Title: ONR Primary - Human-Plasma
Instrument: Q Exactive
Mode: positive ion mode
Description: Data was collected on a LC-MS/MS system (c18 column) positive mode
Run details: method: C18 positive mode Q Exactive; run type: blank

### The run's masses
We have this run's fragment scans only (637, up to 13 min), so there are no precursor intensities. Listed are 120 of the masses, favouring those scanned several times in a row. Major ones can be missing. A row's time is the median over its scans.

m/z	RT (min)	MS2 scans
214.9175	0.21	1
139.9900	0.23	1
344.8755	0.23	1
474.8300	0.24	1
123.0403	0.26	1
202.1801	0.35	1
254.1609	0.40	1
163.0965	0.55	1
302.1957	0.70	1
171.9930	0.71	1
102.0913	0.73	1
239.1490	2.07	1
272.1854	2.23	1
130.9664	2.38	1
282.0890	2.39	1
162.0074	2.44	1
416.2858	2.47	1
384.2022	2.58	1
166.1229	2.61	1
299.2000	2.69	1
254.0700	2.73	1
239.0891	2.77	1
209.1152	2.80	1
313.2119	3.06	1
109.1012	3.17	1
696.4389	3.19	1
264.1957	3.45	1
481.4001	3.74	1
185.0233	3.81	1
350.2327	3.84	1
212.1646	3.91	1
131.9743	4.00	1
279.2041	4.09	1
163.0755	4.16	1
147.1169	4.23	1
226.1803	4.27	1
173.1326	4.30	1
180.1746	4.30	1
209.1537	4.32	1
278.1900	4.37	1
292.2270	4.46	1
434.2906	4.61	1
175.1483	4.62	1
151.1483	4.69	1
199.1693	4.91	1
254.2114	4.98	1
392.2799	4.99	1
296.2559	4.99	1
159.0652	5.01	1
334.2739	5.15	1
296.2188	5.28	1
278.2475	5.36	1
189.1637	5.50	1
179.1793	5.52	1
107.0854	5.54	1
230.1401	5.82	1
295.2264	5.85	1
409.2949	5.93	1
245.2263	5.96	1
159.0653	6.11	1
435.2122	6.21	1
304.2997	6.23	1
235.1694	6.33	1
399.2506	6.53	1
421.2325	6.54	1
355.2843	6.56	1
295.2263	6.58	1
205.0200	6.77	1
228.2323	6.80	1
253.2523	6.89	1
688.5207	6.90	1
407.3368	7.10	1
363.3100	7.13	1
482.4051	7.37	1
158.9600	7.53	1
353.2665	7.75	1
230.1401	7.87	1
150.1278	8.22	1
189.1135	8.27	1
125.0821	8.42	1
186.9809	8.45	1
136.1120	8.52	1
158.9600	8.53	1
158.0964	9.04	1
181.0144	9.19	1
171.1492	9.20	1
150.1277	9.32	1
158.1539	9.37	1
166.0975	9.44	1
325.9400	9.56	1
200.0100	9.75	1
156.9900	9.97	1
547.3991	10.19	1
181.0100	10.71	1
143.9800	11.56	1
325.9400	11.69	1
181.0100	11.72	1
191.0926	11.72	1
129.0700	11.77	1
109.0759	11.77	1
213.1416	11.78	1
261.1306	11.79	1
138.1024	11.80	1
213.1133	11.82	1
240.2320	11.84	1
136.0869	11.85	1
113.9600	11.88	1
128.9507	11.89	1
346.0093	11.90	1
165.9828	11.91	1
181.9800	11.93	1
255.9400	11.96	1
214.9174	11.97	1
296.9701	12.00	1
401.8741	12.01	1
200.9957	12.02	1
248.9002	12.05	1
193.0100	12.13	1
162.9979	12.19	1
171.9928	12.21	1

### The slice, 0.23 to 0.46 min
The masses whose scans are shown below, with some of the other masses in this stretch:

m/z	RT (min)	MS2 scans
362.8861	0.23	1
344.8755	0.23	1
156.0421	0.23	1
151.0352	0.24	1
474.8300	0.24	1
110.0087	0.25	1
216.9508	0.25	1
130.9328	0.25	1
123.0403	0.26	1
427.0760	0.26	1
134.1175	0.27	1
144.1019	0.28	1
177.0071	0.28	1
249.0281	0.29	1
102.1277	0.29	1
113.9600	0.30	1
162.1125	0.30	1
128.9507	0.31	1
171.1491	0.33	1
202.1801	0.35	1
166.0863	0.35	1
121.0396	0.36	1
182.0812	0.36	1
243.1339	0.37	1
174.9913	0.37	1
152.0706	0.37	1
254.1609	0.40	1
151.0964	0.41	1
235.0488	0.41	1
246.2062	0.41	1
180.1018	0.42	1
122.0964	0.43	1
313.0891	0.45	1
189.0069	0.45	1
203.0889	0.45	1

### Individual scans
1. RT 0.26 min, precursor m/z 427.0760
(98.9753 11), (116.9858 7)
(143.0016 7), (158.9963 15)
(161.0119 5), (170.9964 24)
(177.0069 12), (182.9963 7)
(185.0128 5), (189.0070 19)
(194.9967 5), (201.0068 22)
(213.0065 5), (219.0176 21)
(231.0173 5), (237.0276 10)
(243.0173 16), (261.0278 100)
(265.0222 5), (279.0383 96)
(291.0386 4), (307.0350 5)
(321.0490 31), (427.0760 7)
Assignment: Candidate ion formulas, none certain: C11H25O13P2+ 0.12.

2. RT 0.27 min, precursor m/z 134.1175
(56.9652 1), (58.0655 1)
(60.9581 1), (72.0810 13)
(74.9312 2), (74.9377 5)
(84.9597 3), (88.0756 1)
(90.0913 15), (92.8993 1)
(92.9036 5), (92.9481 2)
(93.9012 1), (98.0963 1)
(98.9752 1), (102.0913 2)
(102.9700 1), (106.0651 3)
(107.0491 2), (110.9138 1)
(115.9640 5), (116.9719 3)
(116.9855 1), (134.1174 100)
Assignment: Ion C6H16NO2+, likely [M+H]+ of C6H15NO2; structure open.
Annotated peaks:
- 134.1174 C6H16NO2+ precursor
- 102.0913 C5H12NO+ (CH4O lost)
- 98.0963 C6H12N+ (2 H2O lost)
- 90.0913 C4H12NO+ (C2H4O lost)
- 88.0756 C4H10NO+ (C2H6O lost)
- 72.0810 C4H10N+ (C2H6O2 lost)
- 58.0655 C3H8N+ (C3H8O2 lost)
Possible structures for C6H15NO2 [M+H]+ (probability):
- Ethyl diethanolamine, CCN(CCO)CCO 29%
- 3-[1-hydroxyethyl(methyl)amino]propan-1-ol, CC(O)N(C)CCCO 3%
- none of these 68%

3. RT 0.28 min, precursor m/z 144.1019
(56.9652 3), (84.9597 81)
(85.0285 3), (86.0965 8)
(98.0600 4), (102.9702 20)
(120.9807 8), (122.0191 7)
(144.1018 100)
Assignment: Best ion formula, uncertain: C7H14NO2+. Some main peaks are unassigned, so the spectrum may be mixed.

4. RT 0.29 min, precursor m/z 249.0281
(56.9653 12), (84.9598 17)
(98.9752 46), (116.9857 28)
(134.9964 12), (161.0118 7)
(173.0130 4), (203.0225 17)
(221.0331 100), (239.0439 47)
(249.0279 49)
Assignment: Likely calcium adduct ion: CaC7H13O7+.

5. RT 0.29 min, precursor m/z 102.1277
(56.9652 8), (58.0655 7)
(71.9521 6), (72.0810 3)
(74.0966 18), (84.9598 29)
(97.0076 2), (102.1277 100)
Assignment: The ion is C6H16N+.

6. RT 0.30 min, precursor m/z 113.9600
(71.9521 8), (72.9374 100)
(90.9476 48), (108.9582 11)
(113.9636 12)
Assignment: Reads as inorganic or metal-containing ion.

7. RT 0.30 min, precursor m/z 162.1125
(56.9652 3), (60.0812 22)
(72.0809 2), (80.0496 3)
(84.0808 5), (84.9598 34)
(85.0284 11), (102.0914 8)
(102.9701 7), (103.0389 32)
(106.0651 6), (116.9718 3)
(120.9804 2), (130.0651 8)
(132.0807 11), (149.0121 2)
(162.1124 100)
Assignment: The ion is C7H16NO3+.
Annotated peaks:
- 162.1124 C7H16NO3+ precursor
- 103.0389 C4H7O3+ (C3H9N lost)
- 102.0914 C5H12NO+ (C2H4O2 lost)
- 85.0284 C4H5O2+
- 84.0808 C5H10N+ (C2H6O3 lost)
- 80.0496 C5H6N+
- 72.0809 C4H10N+ (C3H6O3 lost)
- 60.0812 C3H10N+

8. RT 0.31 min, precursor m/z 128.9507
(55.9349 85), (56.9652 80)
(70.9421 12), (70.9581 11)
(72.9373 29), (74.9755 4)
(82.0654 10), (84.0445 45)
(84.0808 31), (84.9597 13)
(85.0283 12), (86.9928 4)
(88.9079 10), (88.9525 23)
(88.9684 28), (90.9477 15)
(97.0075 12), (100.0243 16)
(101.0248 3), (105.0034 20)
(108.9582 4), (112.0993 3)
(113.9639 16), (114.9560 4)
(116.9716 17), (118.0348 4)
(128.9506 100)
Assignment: Reads as inorganic or metal-containing ion.

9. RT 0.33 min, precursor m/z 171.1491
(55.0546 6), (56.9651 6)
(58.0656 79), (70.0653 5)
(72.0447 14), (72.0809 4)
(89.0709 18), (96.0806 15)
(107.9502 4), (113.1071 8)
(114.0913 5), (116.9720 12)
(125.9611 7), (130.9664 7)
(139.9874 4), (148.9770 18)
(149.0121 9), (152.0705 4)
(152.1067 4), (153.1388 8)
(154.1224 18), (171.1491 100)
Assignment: Ion C9H19N2O+, likely [M+H]+ of C9H18N2O; structure open.
Annotated peaks:
- 171.1491 C9H19N2O+ precursor
- 154.1224 C9H16NO+ (NH3 lost)
- 153.1388 C9H17N2+ (H2O lost)
- 114.0913 C6H12NO+ (C3H7N lost)
- 113.1071 C6H13N2+ (C3H6O lost)
- 96.0806 C6H10N+ (C3H9NO lost)
- 89.0709 C3H9N2O+ (C6H10 lost)
- 72.0809 C4H10N+ (C5H9NO lost)
- 72.0447 C3H6NO+ (C6H13N lost)
- 70.0653 C4H8N+
- 58.0656 C3H8N+
- 55.0546 C4H7+

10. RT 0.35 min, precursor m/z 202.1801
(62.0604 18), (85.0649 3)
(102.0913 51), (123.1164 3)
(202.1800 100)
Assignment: Likely 4-Hydroxy-1-(2-hydroxyethyl)-2,2,6,6-tetramethylpiperidine, CC1(C)CC(O)CC(C)(C)N1CCO (C11H23NO2, [M+H]+). Class: Piperidines.
Annotated peaks:
- 202.1800 C11H24NO2+ precursor
- 123.1164 C9H15+
- 102.0913 C5H12NO+
- 85.0649 C5H9O+
- 62.0604 C2H8NO+
Possible structures for C11H23NO2 [M+H]+ (probability):
- 4-Hydroxy-1-(2-hydroxyethyl)-2,2,6,6-tetramethylpiperidine, CC1(C)CC(O)CC(C)(C)N1CCO 78%
- 1-(2-hydroxyethyl)-2,2,5,6-tetramethylpiperidin-4-ol, CC1C(O)CC(C)(C)N(CCO)C1C 4%
- 1-(2-hydroxyethyl)-2,2,5,5-tetramethylpiperidin-4-ol, CC1(C)CN(CCO)C(C)(C)CC1O 4%
- none of these 14%

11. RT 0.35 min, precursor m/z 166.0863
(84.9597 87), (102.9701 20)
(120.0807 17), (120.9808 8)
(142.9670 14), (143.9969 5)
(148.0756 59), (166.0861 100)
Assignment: Best ion formula, uncertain: C9H12NO2+.

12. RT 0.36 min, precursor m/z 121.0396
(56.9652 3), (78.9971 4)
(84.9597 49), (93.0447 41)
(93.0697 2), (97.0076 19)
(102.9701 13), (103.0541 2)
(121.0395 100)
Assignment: The ion is C6H5N2O+.

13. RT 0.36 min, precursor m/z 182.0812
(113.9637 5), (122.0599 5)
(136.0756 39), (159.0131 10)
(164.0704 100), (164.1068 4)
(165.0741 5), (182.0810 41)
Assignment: Ion C9H12NO3+, likely [M+H]+ of C9H11NO3; structure open.
Annotated peaks:
- 182.0810 C9H12NO3+ precursor
- 164.0704 C9H10NO2+ (H2O lost)
- 136.0756 C8H10NO+ (CH2O2 lost)
- 122.0599 C7H8NO+ (C2H4O2 lost)
Possible structures for C9H11NO3 [M+H]+ (probability):
- Tyrosine, NC(Cc1ccc(O)cc1)C(=O)O 13%
- none of these 87%

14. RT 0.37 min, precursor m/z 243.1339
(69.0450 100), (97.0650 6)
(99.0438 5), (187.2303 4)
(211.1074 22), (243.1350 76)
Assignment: Ion C11H19N2O4+, likely [M+H]+ of C11H18N2O4; structure open.
Annotated peaks:
- 243.1350 C11H19N2O4+ precursor
- 211.1074 C10H15N2O3+ (CH4O lost)
- 99.0438 C5H7O2+
- 97.0650 C6H9O+
- 69.0450 C3H5N2+

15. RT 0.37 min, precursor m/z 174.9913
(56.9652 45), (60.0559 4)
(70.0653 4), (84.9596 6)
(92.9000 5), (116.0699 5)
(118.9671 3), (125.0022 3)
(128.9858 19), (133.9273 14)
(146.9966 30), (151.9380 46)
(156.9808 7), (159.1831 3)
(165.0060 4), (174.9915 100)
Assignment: Reads as inorganic or metal-containing ion.

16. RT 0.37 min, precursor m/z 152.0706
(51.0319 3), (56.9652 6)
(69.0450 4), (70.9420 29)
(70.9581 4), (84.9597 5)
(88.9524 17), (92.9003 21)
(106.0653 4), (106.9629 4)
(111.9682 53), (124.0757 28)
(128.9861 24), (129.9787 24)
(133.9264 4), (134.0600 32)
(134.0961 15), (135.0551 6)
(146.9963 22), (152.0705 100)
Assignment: The ion is C8H10NO2+.

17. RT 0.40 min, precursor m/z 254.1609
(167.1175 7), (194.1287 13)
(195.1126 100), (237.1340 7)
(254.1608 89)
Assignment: Tentatively Verpacamide A, NC(N)=NCCCC1NC(=O)C2CCCN2C1=O or a related isomer (C11H19N5O2, [M+H]+). Class: Carboxylic acids and derivatives.
Annotated peaks:
- 254.1608 C11H20N5O2+ precursor
- 237.1340 C11H17N4O2+ (NH3 lost)
- 195.1126 C10H15N2O2+ (CH5N3 lost)
- 194.1287 C10H16N3O+ (CH4N2O lost)
- 167.1175 C9H15N2O+ (C2H5N3O lost)

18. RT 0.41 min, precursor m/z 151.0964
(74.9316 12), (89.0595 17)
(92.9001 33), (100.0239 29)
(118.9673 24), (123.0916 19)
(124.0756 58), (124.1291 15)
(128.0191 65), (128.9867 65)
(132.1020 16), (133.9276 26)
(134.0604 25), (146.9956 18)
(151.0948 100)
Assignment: Best ion formula, uncertain: C6H15O4+.

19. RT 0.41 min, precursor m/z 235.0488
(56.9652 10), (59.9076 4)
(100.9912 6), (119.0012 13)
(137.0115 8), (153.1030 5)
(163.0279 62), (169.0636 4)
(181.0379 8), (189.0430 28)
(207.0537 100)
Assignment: Reads as metal adduct ion.

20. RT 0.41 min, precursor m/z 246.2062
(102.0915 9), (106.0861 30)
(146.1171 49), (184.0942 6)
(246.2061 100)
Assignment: Ion C13H28NO3+, likely [M+H]+ of C13H27NO3; structure open.
Annotated peaks:
- 246.2061 C13H28NO3+ precursor
- 146.1171 C7H16NO2+
- 106.0861 C4H12NO2+
- 102.0915 C5H12NO+
Possible structures (probability):
- CC1(C)CC(O)CC(C)(C)N1CCOCCO as [M+H]+ (in silico) 16%
- CC1(C)CC(O)CC(C)(C)N1C(C)(O)CCO as [M+H]+ 4%
- CC(C)(O)CON1C(C)(C)CC(O)CC1(C)C as [M+H]+ 4%
- CC1(C)CC(O)CC(C)(C)[N+]1(CCO)CCO as [M]+ 3%
- none of these 73%

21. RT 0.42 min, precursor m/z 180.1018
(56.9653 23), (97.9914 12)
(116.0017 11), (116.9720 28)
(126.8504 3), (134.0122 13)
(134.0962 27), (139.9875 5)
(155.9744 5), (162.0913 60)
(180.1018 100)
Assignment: Tentatively fusaric acid, CCCCc1ccc(C(=O)O)nc1 (C10H13NO2, [M+H]+).
Annotated peaks:
- 180.1018 C10H14NO2+ precursor
- 162.0913 C10H12NO+ (H2O lost)
- 134.0962 C9H12N+ (CH2O2 lost)
Possible structures for C10H13NO2 [M+H]+ (probability):
- fusaric acid, CCCCc1ccc(C(=O)O)nc1 52%
- none of these 48%

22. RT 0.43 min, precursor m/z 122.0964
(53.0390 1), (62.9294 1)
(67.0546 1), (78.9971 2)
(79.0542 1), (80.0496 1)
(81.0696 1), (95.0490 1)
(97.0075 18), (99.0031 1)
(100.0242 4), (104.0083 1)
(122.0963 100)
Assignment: Best ion formula, uncertain: C8H12N+.

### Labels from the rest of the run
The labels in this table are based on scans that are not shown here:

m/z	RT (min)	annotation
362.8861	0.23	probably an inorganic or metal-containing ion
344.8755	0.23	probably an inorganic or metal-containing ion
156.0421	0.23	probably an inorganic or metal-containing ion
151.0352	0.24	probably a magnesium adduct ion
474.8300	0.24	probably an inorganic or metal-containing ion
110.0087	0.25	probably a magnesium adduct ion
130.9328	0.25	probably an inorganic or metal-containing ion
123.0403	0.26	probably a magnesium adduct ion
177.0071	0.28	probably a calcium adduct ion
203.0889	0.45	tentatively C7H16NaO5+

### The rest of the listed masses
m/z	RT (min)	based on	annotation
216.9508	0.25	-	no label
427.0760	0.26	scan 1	no label
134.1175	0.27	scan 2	probably C6H15NO2 [M+H]+
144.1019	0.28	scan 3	tentatively C7H14NO2+ (the spectrum may be mixed)
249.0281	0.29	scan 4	probably a calcium adduct ion
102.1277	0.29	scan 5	probably C6H16N+
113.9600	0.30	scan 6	probably an inorganic or metal-containing ion
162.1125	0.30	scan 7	C7H16NO3+
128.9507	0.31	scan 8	probably an inorganic or metal-containing ion
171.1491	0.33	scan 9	probably C9H18N2O [M+H]+
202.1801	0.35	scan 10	likely 4-Hydroxy-1-(2-hydroxyethyl)-2,2,6,6-tetramethylpiperidine, C11H23NO2 [M+H]+, usually a lab contaminant
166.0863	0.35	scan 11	tentatively C9H12NO2+
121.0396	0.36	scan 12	probably C6H5N2O+
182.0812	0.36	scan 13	probably C9H11NO3 [M+H]+
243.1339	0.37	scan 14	probably C11H18N2O4 [M+H]+
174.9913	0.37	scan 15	probably an inorganic or metal-containing ion
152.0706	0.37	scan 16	probably C8H10NO2+
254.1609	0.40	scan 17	tentatively Verpacamide A or an isomer, C11H19N5O2 [M+H]+
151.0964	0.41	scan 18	tentatively C6H15O4+
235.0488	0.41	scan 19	probably a metal adduct ion
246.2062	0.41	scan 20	probably C13H27NO3 [M+H]+
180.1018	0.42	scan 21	tentatively fusaric acid, C10H13NO2 [M+H]+
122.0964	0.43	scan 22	tentatively C8H12N+
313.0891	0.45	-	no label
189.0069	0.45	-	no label